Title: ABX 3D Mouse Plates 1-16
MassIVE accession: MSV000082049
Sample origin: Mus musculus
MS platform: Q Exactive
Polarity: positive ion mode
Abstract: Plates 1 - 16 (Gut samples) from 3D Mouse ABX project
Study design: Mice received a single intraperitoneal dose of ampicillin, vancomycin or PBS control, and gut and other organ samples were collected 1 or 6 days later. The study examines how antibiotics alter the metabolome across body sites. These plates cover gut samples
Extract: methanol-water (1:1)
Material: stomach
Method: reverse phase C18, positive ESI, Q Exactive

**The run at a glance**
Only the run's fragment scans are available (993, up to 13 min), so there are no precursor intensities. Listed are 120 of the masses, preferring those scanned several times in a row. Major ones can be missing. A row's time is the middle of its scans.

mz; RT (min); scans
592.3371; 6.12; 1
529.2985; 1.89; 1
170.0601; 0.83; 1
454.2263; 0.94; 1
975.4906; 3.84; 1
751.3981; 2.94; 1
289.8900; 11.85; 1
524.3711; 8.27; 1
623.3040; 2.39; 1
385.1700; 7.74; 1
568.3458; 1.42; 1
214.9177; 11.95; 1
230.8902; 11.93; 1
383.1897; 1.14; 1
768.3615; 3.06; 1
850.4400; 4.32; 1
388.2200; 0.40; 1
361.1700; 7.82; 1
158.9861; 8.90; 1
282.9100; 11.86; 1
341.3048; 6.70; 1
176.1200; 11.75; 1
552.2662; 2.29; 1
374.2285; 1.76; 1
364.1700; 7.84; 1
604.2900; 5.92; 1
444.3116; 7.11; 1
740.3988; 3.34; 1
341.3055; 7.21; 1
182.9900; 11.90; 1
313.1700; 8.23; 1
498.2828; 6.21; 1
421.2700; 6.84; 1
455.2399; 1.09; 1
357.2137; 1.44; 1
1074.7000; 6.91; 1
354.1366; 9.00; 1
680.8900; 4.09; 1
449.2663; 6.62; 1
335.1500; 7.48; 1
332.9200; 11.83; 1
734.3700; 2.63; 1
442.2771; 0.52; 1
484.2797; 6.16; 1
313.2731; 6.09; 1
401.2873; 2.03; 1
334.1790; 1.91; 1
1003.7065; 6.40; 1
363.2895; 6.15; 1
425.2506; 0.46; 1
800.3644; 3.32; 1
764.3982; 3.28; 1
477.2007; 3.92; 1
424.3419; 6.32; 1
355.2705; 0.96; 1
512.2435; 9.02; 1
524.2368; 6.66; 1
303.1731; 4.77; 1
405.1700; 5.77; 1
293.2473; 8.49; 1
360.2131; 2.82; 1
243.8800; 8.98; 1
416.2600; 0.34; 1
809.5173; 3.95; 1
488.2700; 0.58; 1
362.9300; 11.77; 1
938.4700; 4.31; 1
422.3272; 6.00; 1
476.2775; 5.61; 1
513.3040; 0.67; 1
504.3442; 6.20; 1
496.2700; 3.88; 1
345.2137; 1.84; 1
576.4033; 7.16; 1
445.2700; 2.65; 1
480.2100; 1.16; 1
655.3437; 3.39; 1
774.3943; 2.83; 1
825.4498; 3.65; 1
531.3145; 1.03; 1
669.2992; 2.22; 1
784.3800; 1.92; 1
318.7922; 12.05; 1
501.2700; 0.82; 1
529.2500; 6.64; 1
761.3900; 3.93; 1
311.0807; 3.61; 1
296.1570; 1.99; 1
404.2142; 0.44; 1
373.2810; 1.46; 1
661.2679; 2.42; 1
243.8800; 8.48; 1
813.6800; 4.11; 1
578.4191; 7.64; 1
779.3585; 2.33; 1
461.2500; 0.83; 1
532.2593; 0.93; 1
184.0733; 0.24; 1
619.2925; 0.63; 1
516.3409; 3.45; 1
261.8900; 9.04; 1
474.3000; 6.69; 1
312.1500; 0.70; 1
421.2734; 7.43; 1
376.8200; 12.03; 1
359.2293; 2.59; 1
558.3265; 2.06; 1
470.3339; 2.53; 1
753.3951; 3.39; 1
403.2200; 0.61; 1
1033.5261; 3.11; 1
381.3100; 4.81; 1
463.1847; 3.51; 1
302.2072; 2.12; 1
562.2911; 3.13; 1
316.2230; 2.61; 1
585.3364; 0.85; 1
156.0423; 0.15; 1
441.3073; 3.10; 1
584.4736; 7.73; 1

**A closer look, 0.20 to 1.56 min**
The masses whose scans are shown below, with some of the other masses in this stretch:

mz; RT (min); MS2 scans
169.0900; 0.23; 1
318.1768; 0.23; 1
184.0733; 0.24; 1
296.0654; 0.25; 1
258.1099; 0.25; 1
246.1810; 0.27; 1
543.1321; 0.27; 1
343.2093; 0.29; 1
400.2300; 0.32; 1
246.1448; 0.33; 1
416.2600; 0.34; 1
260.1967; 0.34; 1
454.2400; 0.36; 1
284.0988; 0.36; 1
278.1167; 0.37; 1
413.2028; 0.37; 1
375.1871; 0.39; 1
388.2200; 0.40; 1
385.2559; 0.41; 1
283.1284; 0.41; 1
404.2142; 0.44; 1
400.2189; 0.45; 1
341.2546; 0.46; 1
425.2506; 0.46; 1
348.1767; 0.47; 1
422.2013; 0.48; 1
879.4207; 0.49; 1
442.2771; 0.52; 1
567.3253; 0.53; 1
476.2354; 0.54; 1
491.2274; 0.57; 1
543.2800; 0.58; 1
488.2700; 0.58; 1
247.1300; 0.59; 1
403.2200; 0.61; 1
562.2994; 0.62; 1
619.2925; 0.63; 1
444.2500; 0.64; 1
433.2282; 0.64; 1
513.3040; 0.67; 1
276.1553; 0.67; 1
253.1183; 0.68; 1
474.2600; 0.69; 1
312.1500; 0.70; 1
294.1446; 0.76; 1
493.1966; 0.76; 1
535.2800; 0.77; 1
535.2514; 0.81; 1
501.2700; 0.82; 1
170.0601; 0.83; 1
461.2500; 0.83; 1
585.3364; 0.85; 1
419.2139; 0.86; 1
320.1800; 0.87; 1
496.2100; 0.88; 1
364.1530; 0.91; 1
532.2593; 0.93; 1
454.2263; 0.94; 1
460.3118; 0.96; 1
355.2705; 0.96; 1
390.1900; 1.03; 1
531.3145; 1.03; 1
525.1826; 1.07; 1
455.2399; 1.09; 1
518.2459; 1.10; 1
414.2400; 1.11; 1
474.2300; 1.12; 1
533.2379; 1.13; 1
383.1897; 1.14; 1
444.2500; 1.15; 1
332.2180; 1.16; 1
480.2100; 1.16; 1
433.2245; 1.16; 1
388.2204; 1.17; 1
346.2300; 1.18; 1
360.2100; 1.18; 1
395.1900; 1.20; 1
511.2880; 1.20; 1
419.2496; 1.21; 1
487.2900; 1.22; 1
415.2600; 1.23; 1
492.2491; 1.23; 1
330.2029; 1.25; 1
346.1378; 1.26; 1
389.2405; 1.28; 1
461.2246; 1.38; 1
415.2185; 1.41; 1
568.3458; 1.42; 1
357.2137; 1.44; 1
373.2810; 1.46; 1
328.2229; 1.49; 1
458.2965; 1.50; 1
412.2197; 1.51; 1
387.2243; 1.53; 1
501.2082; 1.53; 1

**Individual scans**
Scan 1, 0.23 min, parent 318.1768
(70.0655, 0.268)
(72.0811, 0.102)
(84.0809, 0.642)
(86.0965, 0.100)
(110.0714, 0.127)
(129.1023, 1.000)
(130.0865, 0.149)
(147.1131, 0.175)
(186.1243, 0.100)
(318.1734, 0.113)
Likely formula C12H23N5O5 ([M+H]+, ion C12H24N5O5+). Estimated probability 0.98.
Peaks:
- 70.0655 = C4H8N+
- 72.0811 = C4H10N+
- 84.0809 = C5H10N+
- 86.0965 = C5H12N+
- 110.0714 = C5H8N3+
- 130.0865 = C6H12NO2+ loss of C6H12N4O3
- 147.1131 = C6H15N2O2+ loss of C6H9N3O3
- 186.1243 = C8H16N3O2+ loss of C4H8N2O3
Structure candidates for C12H23N5O5 [M+H]+, most likely first:
- glycylasparagyllysine, NCCCCC(NC(=O)C(CC(N)=O)NC(=O)CN)C(=O)O, p=0.06
- asparagylglycyllysine, NCCCCC(NC(=O)CNC(=O)C(N)CC(N)=O)C(=O)O, p=0.04
- other, p=0.90

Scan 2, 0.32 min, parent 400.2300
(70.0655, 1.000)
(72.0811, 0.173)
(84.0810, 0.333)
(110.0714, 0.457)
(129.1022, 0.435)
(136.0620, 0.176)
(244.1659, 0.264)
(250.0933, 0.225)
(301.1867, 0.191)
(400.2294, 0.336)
Tentative composition C16H30N7O5+. Estimated probability 0.52.
Peaks:
- 70.0655 = C4H8N+
- 72.0811 = C4H10N+
- 84.0810 = C5H10N+
- 110.0714 = C5H8N3+
- 136.0620 = C5H6N5+
- 244.1659 = C11H22N3O3+ loss of C5H8N4O2
- 301.1867 = C13H25N4O4+ loss of C3H5N3O
- 400.2294 = C16H30N7O5+ (precursor)

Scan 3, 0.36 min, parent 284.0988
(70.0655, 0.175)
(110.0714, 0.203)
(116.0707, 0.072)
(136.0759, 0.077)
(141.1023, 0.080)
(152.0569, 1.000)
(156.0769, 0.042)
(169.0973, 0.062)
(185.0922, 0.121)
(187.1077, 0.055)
Likely formula C10H13N5O5 ([M+H]+, ion C10H14N5O5+). Estimated probability 0.91.
Peaks:
- 70.0655 = C4H8N+
- 110.0714 = C5H8N3+ loss of C5H6N2O5
- 116.0707 = C5H10NO2+ loss of C5H4N4O3
- 136.0759 = C8H10NO+ loss of C2H4N4O4
- 141.1023 = C7H13N2O+ loss of C3HN3O4
- 152.0569 = C5H6N5O+ loss of C5H8O4
- 156.0769 = C6H10N3O2+ loss of C4H4N2O3
- 169.0973 = C8H13N2O2+ loss of C2HN3O3
- 185.0922 = C8H13N2O3+ loss of C2HN3O2
Structure candidates for C10H13N5O5 [M+H]+, most likely first:
- Guanosine, Nc1nc2c(ncn2C2OC(CO)C(O)C2O)c(=O)[nH]1, p=0.17
- Crotonoside, Nc1nc(O)nc2c1ncn2C1OC(CO)C(O)C1O, p=0.04
- other, p=0.79

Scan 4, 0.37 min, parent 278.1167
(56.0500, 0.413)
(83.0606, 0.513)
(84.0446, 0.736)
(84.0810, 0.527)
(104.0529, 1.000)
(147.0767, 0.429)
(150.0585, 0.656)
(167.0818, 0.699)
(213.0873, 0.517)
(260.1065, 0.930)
Likely formula C10H19N3O4S ([M+H]+, ion C10H20N3O4S+). Estimated probability 1.00. Likely class: Carboxylic acids and derivatives.
Peaks:
- 56.0500 = C3H6N+
- 83.0606 = C4H7N2+ loss of C6H13NO4S
- 84.0446 = C4H6NO+ loss of C6H14N2O3S
- 84.0810 = C5H10N+ loss of C5H10N2O4S
- 104.0529 = C4H10NS+ loss of C6H10N2O4
- 147.0767 = C5H11N2O3+ loss of C5H9NOS
- 150.0585 = C5H12NO2S+ loss of C5H8N2O2
- 167.0818 = C8H11N2O2+
- 213.0873 = C9H13N2O4+
- 260.1065 = C10H18N3O3S+ loss of H2O
Structure candidates for C10H19N3O4S [M+H]+, most likely first:
- Gln-Met, CSCCC(NC(=O)C(N)CCC(N)=O)C(=O)O, p=0.23
- other, p=0.77

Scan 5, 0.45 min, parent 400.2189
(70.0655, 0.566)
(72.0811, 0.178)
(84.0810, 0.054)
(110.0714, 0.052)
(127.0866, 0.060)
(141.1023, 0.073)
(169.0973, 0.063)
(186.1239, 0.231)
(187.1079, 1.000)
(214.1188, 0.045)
Likely formula C17H29N5O6 ([M+H]+, ion C17H30N5O6+). Estimated probability 1.00.
Peaks:
- 70.0655 = C4H8N+
- 72.0811 = C4H10N+
- 84.0810 = C5H10N+
- 110.0714 = C5H8N3+
- 127.0866 = C6H11N2O+
- 141.1023 = C7H13N2O+
- 169.0973 = C8H13N2O2+
- 186.1239 = C8H16N3O2+
- 187.1079 = C8H15N2O3+
- 214.1188 = C9H16N3O3+ loss of C8H14N2O3
Structure candidates for C17H29N5O6 [M+H]+, most likely first:
- CC(NC(=O)C1CCCN1C(=O)C(NC(=O)C(N)CC(N)=O)C(C)C)C(=O)O (in silico), p=0.18
- other, p=0.82

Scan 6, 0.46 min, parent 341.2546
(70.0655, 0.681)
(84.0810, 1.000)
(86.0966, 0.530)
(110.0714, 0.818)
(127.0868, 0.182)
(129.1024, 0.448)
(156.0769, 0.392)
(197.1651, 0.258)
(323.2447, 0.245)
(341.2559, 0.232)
Tentative composition C17H33N4O3+. Estimated probability 0.72.
Peaks:
- 70.0655 = C4H8N+
- 84.0810 = C5H10N+
- 86.0966 = C5H12N+
- 110.0714 = C5H8N3+
- 127.0868 = C6H11N2O+
- 156.0769 = C6H10N3O2+ loss of C11H23NO
- 197.1651 = C11H21N2O+ loss of C6H12N2O2
- 323.2447 = C17H31N4O2+ loss of H2O
- 341.2559 = C17H33N4O3+ (precursor)
Structure candidates for C17H32N4O3 [M+H]+, most likely first:
- CC(C)CC1NC(=O)C(C(C)C)NC(=O)C(CCCCN)NC1=O (in silico), p=0.04
- CC(C)CC1NC(=O)C(CCCCN)NC(=O)C(C(C)C)NC1=O (in silico), p=0.04
- CCC(C)C1NC(=O)C(CCCCN)NC(=O)C(C(C)C)NC1=O (in silico), p=0.03
- other, p=0.89

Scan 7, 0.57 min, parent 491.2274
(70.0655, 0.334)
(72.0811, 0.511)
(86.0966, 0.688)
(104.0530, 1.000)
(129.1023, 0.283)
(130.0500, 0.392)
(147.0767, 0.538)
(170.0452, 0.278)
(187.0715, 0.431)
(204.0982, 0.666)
Likely formula C19H34N6O7S ([M+H]+, ion C19H35N6O7S+). Estimated probability 0.91. Likely class: Polypeptides.
Peaks:
- 70.0655 = C4H8N+
- 72.0811 = C4H10N+
- 86.0966 = C5H12N+
- 104.0530 = C4H10NS+
- 130.0500 = C5H8NO3+
- 147.0767 = C5H11N2O3+
- 170.0452 = C7H8NO4+
- 187.0715 = C7H11N2O4+
- 204.0982 = C7H14N3O4+
Structure candidates for C19H34N6O7S [M+H]+, most likely first:
- CSCCC(NC(=O)CNC(=O)C(N)C(C)C)C(=O)NCC(=O)NC(CCC(N)=O)C(=O)O, p=0.12
- CSCCC(NC(=O)C(NC(=O)CN)C(C)C)C(=O)NCC(=O)NC(CCC(N)=O)C(=O)O (in silico), p=0.07
- other, p=0.81

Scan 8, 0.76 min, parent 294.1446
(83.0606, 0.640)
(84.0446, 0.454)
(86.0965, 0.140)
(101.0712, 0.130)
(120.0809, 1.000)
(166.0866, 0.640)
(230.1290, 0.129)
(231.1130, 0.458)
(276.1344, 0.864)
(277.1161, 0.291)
The ion is C14H20N3O4+. Estimated probability 1.00. Likely class: Carboxylic acids and derivatives.
Peaks:
- 83.0606 = C4H7N2+
- 84.0446 = C4H6NO+
- 86.0965 = C5H12N+
- 101.0712 = C4H9N2O+ loss of C10H11NO3
- 120.0809 = C8H10N+ loss of C6H10N2O4
- 166.0866 = C9H12NO2+ loss of C5H8N2O2
- 230.1290 = C13H16N3O+ loss of CH2O2 + H2O
- 231.1130 = C13H15N2O2+ loss of CH5NO2
- 276.1344 = C14H18N3O3+ loss of H2O

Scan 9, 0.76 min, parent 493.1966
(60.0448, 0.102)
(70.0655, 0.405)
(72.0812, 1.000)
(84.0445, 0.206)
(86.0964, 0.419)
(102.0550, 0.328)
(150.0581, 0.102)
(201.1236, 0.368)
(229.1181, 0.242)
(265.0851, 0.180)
Candidate ion formulas, none certain: C19H33N4O9S+ 0.29. Small ions: 102.0550 C4H8NO2+, 86.0964 C5H12N+, 84.0445 C4H6NO+, 72.0812 C4H10N+, 70.0655 C4H8N+, 60.0448 C2H6NO+.

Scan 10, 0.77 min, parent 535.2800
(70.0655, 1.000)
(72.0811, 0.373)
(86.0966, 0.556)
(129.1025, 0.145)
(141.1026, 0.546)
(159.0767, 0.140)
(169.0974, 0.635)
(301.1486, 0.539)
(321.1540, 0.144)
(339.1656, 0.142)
Small ions: 169.0974 C8H13N2O2+, 159.0767 C6H11N2O3+, 141.1026 C7H13N2O+, 86.0966 C5H12N+, 72.0811 C4H10N+, 70.0655 C4H8N+.

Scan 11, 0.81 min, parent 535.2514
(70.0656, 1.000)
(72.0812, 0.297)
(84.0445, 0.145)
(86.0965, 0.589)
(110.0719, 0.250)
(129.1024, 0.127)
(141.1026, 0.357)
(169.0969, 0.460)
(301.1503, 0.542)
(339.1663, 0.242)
Tentative composition C24H35N6O8+. Another ion of the same compound would help confirm this. Estimated probability 0.57.
Peaks:
- 70.0656 = C4H8N+
- 72.0812 = C4H10N+
- 84.0445 = C4H6NO+
- 86.0965 = C5H12N+
- 110.0719 = C5H8N3+
- 141.1026 = C7H13N2O+
- 169.0969 = C8H13N2O2+
- 301.1503 = C12H21N4O5+
- 339.1663 = C15H23N4O5+ loss of C9H12N2O3

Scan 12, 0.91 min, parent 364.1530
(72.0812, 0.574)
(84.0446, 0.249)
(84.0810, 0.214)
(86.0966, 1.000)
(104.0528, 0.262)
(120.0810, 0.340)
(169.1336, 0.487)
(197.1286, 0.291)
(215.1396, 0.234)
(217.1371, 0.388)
Likely formula C14H25N3O6S ([M+H]+, ion C14H26N3O6S+). Estimated probability 0.95.
Peaks:
- 72.0812 = C4H10N+
- 84.0446 = C4H6NO+
- 84.0810 = C5H10N+
- 86.0966 = C5H12N+
- 104.0528 = C4H10NS+
- 120.0810 = C8H10N+
- 169.1336 = C9H17N2O+ loss of C5H9NO5S
- 197.1286 = C10H17N2O2+ loss of C4H9NO4S
- 215.1396 = C10H19N2O3+ loss of C4H7NO3S
- 217.1371 = C10H21N2OS+ loss of C4H5NO5

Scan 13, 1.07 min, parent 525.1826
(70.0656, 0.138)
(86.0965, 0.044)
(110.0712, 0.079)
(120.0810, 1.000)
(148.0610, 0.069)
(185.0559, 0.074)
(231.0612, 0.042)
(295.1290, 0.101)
Candidate ion formulas, none certain: C22H29N4O11+ 0.11. Small ions: 120.0810 C8H10N+, 110.0712 C5H8N3+, 70.0656 C4H8N+.

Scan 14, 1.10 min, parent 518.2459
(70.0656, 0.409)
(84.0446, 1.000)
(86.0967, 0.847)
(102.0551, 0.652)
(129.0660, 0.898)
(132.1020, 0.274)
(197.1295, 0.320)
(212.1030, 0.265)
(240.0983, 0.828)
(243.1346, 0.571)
Likely formula C21H35N5O10 ([M+H]+, ion C21H36N5O10+). Estimated probability 0.72.
Peaks:
- 70.0656 = C4H8N+
- 84.0446 = C4H6NO+
- 86.0967 = C5H12N+
- 102.0551 = C4H8NO2+
- 129.0660 = C5H9N2O2+
- 132.1020 = C6H14NO2+
- 197.1295 = C10H17N2O2+
- 212.1030 = C9H14N3O3+
- 240.0983 = C10H14N3O4+
- 243.1346 = C11H19N2O4+

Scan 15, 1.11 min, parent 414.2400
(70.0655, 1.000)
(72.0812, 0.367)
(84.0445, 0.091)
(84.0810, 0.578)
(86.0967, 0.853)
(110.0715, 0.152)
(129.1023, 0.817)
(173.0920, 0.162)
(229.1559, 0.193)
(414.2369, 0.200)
Small ions: 173.0920 C7H13N2O3+, 110.0715 C5H8N3+, 86.0967 C5H12N+, 84.0810 C5H10N+, 84.0445 C4H6NO+, 72.0812 C4H10N+, 70.0655 C4H8N+.

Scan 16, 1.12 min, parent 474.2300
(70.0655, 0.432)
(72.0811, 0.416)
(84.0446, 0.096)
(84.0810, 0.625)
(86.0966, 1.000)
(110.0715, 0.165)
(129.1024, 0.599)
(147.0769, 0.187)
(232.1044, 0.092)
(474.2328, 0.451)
Small ions: 147.0769 C5H11N2O3+, 110.0715 C5H8N3+, 86.0966 C5H12N+, 84.0810 C5H10N+, 84.0446 C4H6NO+, 72.0811 C4H10N+, 70.0655 C4H8N+.

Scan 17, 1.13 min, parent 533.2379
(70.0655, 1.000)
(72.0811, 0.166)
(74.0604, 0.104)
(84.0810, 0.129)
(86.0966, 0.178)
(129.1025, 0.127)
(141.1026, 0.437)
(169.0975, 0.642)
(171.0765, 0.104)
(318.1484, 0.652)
Likely formula C21H36N6O8S ([M+H]+, ion C21H37N6O8S+). Estimated probability 0.76.
Peaks:
- 70.0655 = C4H8N+
- 72.0811 = C4H10N+
- 74.0604 = C3H8NO+
- 84.0810 = C5H10N+
- 86.0966 = C5H12N+
- 141.1026 = C7H13N2O+
- 169.0975 = C8H13N2O2+
- 171.0765 = C7H11N2O3+
- 318.1484 = C13H24N3O4S+
Structure candidates for C21H36N6O8S [M+H]+, most likely first:
- CSCCC(NC(=O)C(C)NC(=O)C1CCCN1C(=O)C(NC(=O)C(N)CC(N)=O)C(C)O)C(=O)O (in silico), p=0.11
- other, p=0.89

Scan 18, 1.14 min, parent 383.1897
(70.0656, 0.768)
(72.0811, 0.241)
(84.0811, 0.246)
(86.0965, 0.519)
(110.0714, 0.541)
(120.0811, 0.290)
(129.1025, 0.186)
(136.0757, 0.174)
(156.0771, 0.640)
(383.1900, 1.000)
Tentative composition C15H28N4NaO6+. Another ion of the same compound would help confirm this. Estimated probability 0.52.
Peaks:
- 70.0656 = C4H8N+
- 72.0811 = C4H10N+
- 84.0811 = C5H10N+
- 86.0965 = C5H12N+
- 110.0714 = C5H8N3+
- 120.0811 = C8H10N+
- 136.0757 = C8H10NO+
- 156.0771 = C6H10N3O2+
- 383.1900 = C15H28N4NaO6+ (precursor)

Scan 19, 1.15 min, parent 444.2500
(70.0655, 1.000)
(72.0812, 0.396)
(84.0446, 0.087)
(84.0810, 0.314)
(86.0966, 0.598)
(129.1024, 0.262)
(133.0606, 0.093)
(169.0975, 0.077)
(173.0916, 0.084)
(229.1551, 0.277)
Candidate ion formulas, none certain: C24H34N3O5+ 0.23. Small ions: 173.0916 C7H13N2O3+, 169.0975 C8H13N2O2+, 86.0966 C5H12N+, 84.0810 C5H10N+, 84.0446 C4H6NO+, 72.0812 C4H10N+, 70.0655 C4H8N+.

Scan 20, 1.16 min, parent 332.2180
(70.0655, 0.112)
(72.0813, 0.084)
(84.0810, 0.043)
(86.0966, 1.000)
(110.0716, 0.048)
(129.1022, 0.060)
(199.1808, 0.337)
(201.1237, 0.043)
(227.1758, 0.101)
Likely formula C15H29N3O5 ([M+H]+, ion C15H30N3O5+). Estimated probability 0.97. Likely class: Polypeptides.
Peaks:
- 70.0655 = C4H8N+
- 72.0813 = C4H10N+
- 84.0810 = C5H10N+
- 86.0966 = C5H12N+
- 110.0716 = C5H8N3+
- 199.1808 = C11H23N2O+ loss of C4H7NO4
- 201.1237 = C9H17N2O3+ loss of C6H13NO2
- 227.1758 = C12H23N2O2+ loss of C3H7NO3
Structure candidates for C15H29N3O5 [M+H]+, most likely first:
- Ile-Ile-Ser, CCC(C)C(N)C(=O)NC(C(=O)NC(CO)C(=O)O)C(C)CC, p=0.09
- Ile-Leu-Ser, CCC(C)C(N)C(=O)NC(CC(C)C)C(=O)NC(CO)C(=O)O, p=0.08
- Leu-Ile-Ser, CCC(C)C(NC(=O)C(N)CC(C)C)C(=O)NC(CO)C(=O)O, p=0.07
- Leu-Leu-Ser, CC(C)CC(N)C(=O)NC(CC(C)C)C(=O)NC(CO)C(=O)O, p=0.05
- other, p=0.71

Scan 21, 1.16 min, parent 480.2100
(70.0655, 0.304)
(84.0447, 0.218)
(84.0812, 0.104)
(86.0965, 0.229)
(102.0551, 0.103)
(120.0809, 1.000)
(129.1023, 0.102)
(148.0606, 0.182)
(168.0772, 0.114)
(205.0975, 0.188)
Tentative composition C21H30N5O8+. Estimated probability 0.55.
Peaks:
- 70.0655 = C4H8N+
- 84.0447 = C4H6NO+
- 84.0812 = C5H10N+
- 86.0965 = C5H12N+
- 102.0551 = C4H8NO2+
- 120.0809 = C8H10N+
- 148.0606 = C5H10NO4+
- 168.0772 = C7H10N3O2+
- 205.0975 = C11H13N2O2+

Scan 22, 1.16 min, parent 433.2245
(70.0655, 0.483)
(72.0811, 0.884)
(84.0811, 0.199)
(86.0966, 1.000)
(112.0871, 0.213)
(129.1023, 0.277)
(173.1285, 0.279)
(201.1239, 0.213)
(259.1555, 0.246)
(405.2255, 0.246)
Small ions: 173.1285 C8H17N2O2+, 112.0871 C5H10N3+, 86.0966 C5H12N+, 84.0811 C5H10N+, 72.0811 C4H10N+, 70.0655 C4H8N+.

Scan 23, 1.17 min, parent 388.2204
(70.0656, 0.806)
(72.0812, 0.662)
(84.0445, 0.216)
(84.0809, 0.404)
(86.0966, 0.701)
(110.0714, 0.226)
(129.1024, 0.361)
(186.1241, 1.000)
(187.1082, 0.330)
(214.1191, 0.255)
Likely formula C16H29N5O6 ([M+H]+, ion C16H30N5O6+). This scan alone may not settle the call. Estimated probability 0.84.
Peaks:
- 70.0656 = C4H8N+
- 72.0812 = C4H10N+
- 84.0445 = C4H6NO+
- 84.0809 = C5H10N+
- 86.0966 = C5H12N+
- 110.0714 = C5H8N3+
- 186.1241 = C8H16N3O2+
- 187.1082 = C8H15N2O3+
- 214.1191 = C9H16N3O3+ loss of C7H14N2O3

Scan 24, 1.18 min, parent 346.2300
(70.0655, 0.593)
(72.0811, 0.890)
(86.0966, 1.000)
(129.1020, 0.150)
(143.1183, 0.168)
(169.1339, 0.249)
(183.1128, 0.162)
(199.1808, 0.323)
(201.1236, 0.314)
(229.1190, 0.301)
Small ions: 143.1183 C7H15N2O+, 86.0966 C5H12N+, 72.0811 C4H10N+, 70.0655 C4H8N+.

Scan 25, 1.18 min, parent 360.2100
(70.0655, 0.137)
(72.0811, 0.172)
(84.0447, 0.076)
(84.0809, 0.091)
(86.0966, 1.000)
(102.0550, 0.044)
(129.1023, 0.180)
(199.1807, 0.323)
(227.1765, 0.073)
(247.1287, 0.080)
Candidate ion formulas, none certain: C20H30N3OS+ 0.23. Small ions: 86.0966 C5H12N+, 84.0809 C5H10N+, 84.0447 C4H6NO+, 72.0811 C4H10N+, 70.0655 C4H8N+.

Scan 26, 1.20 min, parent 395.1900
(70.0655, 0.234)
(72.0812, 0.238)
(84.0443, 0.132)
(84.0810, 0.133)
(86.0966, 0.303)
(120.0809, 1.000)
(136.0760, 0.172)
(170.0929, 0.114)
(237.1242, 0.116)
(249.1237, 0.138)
Tentative composition C16H28N4NaO6+. Another ion of the same compound would help confirm this. Estimated probability 0.69.
Peaks:
- 70.0655 = C4H8N+
- 72.0812 = C4H10N+
- 84.0443 = C4H6NO+
- 84.0810 = C5H10N+
- 86.0966 = C5H12N+
- 120.0809 = C8H10N+
- 136.0760 = C8H10NO+
- 170.0929 = C7H12N3O2+
- 237.1242 = C12H17N2O3+ loss of C4H11N2NaO3
- 249.1237 = C13H17N2O3+

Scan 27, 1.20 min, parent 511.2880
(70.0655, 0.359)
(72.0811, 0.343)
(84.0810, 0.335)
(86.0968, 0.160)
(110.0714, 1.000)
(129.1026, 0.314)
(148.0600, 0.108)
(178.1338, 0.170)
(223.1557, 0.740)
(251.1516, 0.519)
Tentative composition C23H39N6O7+. The call may need more than this one scan. Estimated probability 0.59.
Peaks:
- 70.0655 = C4H8N+
- 72.0811 = C4H10N+
- 84.0810 = C5H10N+
- 86.0968 = C5H12N+
- 110.0714 = C5H8N3+
- 148.0600 = C5H10NO4+
- 178.1338 = C10H16N3+
- 223.1557 = C11H19N4O+
- 251.1516 = C14H21NO3+•

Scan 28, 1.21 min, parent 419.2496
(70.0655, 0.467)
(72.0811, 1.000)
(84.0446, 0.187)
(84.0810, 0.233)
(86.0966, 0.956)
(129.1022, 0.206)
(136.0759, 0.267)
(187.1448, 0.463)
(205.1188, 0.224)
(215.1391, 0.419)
Tentative composition C18H35N4O7+. Estimated probability 0.69.
Peaks:
- 70.0655 = C4H8N+
- 72.0811 = C4H10N+
- 84.0446 = C4H6NO+
- 84.0810 = C5H10N+
- 86.0966 = C5H12N+
- 136.0759 = C8H10NO+
- 187.1448 = C9H19N2O2+
- 205.1188 = C8H17N2O4+
- 215.1391 = C10H19N2O3+

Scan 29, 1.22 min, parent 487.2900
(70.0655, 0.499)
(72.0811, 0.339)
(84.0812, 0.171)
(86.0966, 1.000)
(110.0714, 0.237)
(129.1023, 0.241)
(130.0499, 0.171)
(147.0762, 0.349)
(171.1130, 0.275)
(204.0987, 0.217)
Small ions: 171.1130 C8H15N2O2+, 147.0762 C5H11N2O3+, 130.0499 C5H8NO3+, 110.0714 C5H8N3+, 86.0966 C5H12N+, 84.0812 C5H10N+, 72.0811 C4H10N+, 70.0655 C4H8N+.

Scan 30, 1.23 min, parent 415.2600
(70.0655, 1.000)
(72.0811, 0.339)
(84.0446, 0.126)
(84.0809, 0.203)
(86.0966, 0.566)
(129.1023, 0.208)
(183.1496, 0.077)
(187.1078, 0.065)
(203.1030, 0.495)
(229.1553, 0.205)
Candidate ion formulas, none certain: C24H35N2O4+ 0.36. Small ions: 86.0966 C5H12N+, 84.0809 C5H10N+, 84.0446 C4H6NO+, 72.0811 C4H10N+, 70.0655 C4H8N+.

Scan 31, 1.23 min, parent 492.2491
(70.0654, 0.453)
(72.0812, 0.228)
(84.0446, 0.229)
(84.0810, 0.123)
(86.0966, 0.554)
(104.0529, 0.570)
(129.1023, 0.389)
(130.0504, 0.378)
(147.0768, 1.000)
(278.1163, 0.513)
Likely formula C20H37N5O7S ([M+H]+, ion C20H38N5O7S+). Estimated probability 0.77.
Peaks:
- 70.0654 = C4H8N+
- 72.0812 = C4H10N+
- 84.0446 = C4H6NO+
- 84.0810 = C5H10N+
- 86.0966 = C5H12N+
- 104.0529 = C4H10NS+
- 130.0504 = C5H8NO3+
- 147.0768 = C5H11N2O3+
- 278.1163 = C10H20N3O4S+

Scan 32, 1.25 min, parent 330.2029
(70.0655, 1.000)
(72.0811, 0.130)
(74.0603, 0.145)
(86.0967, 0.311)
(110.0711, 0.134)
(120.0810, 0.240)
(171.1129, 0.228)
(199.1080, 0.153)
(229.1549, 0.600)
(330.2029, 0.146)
Likely formula C15H27N3O5 ([M+H]+, ion C15H28N3O5+). Estimated probability 0.97. Likely class: Carboxylic acids and derivatives.
Peaks:
- 70.0655 = C4H8N+
- 72.0811 = C4H10N+
- 74.0603 = C3H8NO+
- 86.0967 = C5H12N+
- 110.0711 = C5H8N3+
- 120.0810 = C8H10N+
- 171.1129 = C8H15N2O2+ loss of C7H13NO3
- 199.1080 = C9H15N2O3+ loss of C6H13NO2
- 229.1549 = C11H21N2O3+ loss of C4H7NO2
- 330.2029 = C15H28N3O5+ (precursor)
Structure candidates for C15H27N3O5 [M+H]+, most likely first:
- Thr-Pro-Ile, CCC(C)C(NC(=O)C1CCCN1C(=O)C(N)C(C)O)C(=O)O, p=0.27
- Thr-Pro-Leu, CC(C)CC(NC(=O)C1CCCN1C(=O)C(N)C(C)O)C(=O)O, p=0.15
- other, p=0.58

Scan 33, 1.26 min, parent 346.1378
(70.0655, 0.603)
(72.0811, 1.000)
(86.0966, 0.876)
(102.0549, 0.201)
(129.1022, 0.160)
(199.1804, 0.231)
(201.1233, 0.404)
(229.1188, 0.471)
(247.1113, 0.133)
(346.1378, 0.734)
Likely formula C15H21N3O5 ([M+Na]+, ion C15H21N3NaO5+). This scan alone may not settle the call. Estimated probability 0.73.
Peaks:
- 70.0655 = C4H8N+
- 72.0811 = C4H10N+
- 86.0966 = C5H12N+
- 102.0549 = C4H8NO2+
- 201.1233 = C9H17N2O3+ loss of C6H4NNaO2
- 229.1188 = C10H17N2O4+ loss of C5H4NNaO
- 346.1378 = C15H21N3NaO5+ (precursor)
Structure candidates for C15H21N3O5 [M+Na]+, most likely first:
- Ser-Ala-Phe, CC(NC(=O)C(N)CO)C(=O)NC(Cc1ccccc1)C(=O)O, p=0.10
- Ala-Ser-Phe, CC(N)C(=O)NC(CO)C(=O)NC(Cc1ccccc1)C(=O)O, p=0.04
- other, p=0.86

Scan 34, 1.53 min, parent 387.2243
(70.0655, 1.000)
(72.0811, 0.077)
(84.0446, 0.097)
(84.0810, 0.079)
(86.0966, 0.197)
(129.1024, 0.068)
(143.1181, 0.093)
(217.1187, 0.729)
Likely formula C17H30N4O6 ([M+H]+, ion C17H31N4O6+). Estimated probability 0.99. Likely class: Polypeptides.
Peaks:
- 70.0655 = C4H8N+
- 72.0811 = C4H10N+
- 84.0446 = C4H6NO+
- 84.0810 = C5H10N+
- 86.0966 = C5H12N+
- 143.1181 = C7H15N2O+
- 217.1187 = C9H17N2O4+ loss of C8H14N2O2
Structure candidates for C17H30N4O6 [M+H]+, most likely first:
- CCC(C)C(NC(=O)CN)C(=O)N1CCCC1C(=O)NC(C(=O)O)C(C)O (in silico), p=0.07
- CC(C)CC(NC(=O)CN)C(=O)N1CCCC1C(=O)NC(C(=O)O)C(C)O (in silico), p=0.03
- other, p=0.90

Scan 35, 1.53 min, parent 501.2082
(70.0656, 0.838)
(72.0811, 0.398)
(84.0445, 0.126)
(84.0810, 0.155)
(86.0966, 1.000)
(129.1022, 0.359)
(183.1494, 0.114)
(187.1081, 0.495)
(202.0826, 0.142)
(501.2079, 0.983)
Small ions: 86.0966 C5H12N+, 84.0810 C5H10N+, 84.0445 C4H6NO+, 72.0811 C4H10N+, 70.0656 C4H8N+.

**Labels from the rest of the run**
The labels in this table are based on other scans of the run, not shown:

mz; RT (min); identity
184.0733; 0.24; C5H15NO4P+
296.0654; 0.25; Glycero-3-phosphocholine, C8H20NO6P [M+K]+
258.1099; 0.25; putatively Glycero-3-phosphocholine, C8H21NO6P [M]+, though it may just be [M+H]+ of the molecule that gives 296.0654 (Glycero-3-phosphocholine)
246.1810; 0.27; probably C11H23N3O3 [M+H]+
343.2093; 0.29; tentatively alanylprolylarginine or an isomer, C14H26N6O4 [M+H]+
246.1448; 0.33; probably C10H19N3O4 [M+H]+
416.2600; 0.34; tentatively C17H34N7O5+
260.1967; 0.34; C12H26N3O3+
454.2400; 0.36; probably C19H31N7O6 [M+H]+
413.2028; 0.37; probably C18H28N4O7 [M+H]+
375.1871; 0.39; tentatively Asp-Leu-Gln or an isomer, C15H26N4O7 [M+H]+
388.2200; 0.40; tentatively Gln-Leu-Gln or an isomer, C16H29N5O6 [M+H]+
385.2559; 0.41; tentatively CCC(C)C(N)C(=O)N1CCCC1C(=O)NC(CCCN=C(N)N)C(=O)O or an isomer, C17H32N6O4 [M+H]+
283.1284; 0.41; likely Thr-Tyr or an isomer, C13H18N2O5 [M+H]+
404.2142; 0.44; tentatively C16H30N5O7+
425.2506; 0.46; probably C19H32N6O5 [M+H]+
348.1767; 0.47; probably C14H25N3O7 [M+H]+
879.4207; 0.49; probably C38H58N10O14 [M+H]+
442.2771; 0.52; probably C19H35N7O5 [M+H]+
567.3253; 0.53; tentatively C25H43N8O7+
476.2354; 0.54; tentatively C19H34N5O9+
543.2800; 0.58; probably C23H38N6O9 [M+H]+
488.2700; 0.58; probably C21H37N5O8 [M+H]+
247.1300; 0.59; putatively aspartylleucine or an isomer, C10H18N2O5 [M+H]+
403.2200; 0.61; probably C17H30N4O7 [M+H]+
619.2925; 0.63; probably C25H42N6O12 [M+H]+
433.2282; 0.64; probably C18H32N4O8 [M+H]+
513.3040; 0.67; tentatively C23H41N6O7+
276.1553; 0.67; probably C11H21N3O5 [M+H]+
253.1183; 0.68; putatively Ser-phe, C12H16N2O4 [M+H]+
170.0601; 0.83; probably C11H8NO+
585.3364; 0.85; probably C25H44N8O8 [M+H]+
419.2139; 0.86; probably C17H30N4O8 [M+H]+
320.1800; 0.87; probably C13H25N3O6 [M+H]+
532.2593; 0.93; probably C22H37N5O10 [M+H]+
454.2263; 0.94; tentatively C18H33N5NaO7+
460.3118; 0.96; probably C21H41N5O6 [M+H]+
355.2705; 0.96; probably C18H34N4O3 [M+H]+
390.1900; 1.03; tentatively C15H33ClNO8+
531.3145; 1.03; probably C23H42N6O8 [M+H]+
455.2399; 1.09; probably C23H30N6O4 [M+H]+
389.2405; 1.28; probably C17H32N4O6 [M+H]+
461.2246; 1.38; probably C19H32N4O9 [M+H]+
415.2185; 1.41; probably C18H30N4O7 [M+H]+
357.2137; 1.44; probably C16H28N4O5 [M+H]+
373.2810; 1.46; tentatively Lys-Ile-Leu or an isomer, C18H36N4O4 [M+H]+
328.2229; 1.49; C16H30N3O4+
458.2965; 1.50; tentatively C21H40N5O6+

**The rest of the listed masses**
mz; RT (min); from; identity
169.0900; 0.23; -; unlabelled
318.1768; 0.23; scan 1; probably C12H23N5O5 [M+H]+
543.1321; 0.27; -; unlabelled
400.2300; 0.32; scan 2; tentatively C16H30N7O5+
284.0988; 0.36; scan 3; probably C10H13N5O5 [M+H]+
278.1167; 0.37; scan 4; probably C10H19N3O4S [M+H]+
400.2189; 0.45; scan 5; probably C17H29N5O6 [M+H]+
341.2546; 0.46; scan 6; tentatively C17H33N4O3+
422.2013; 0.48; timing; probably [M+Na]+ of the molecule that gives 400.2189 (C17H29N5O6)
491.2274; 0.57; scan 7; probably C19H34N6O7S [M+H]+
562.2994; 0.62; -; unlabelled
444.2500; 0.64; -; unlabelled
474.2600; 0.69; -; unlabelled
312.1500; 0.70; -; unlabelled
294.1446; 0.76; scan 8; C14H20N3O4+
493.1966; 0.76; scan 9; unlabelled
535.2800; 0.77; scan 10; unlabelled
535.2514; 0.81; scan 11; tentatively C24H35N6O8+
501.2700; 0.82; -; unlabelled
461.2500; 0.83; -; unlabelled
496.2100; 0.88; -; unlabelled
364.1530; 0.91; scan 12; probably C14H25N3O6S [M+H]+
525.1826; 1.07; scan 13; unlabelled
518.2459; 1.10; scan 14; probably C21H35N5O10 [M+H]+
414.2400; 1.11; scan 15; unlabelled
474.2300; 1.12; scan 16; unlabelled
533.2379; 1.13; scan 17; probably C21H36N6O8S [M+H]+
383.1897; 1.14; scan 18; tentatively C15H28N4NaO6+
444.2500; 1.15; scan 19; unlabelled
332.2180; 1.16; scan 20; probably C15H29N3O5 [M+H]+
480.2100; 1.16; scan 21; tentatively C21H30N5O8+
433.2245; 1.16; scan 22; unlabelled
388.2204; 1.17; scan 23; probably C16H29N5O6 [M+H]+
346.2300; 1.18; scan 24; unlabelled
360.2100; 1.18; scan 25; unlabelled
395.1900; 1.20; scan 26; tentatively C16H28N4NaO6+
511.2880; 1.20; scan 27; tentatively C23H39N6O7+
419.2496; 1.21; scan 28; tentatively C18H35N4O7+
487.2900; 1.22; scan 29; unlabelled
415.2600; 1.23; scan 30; unlabelled
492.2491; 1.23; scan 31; probably C20H37N5O7S [M+H]+
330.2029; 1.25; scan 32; probably C15H27N3O5 [M+H]+
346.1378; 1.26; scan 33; probably C15H21N3O5 [M+Na]+
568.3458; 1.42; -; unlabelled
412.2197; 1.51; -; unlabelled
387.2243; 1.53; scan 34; probably C17H30N4O6 [M+H]+
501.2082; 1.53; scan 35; unlabelled

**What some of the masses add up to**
- At 0.45 min, 2 masses probably come from one molecule, C17H29N5O6: 400.2189 [M+H]+ and 422.2013 [M+Na]+.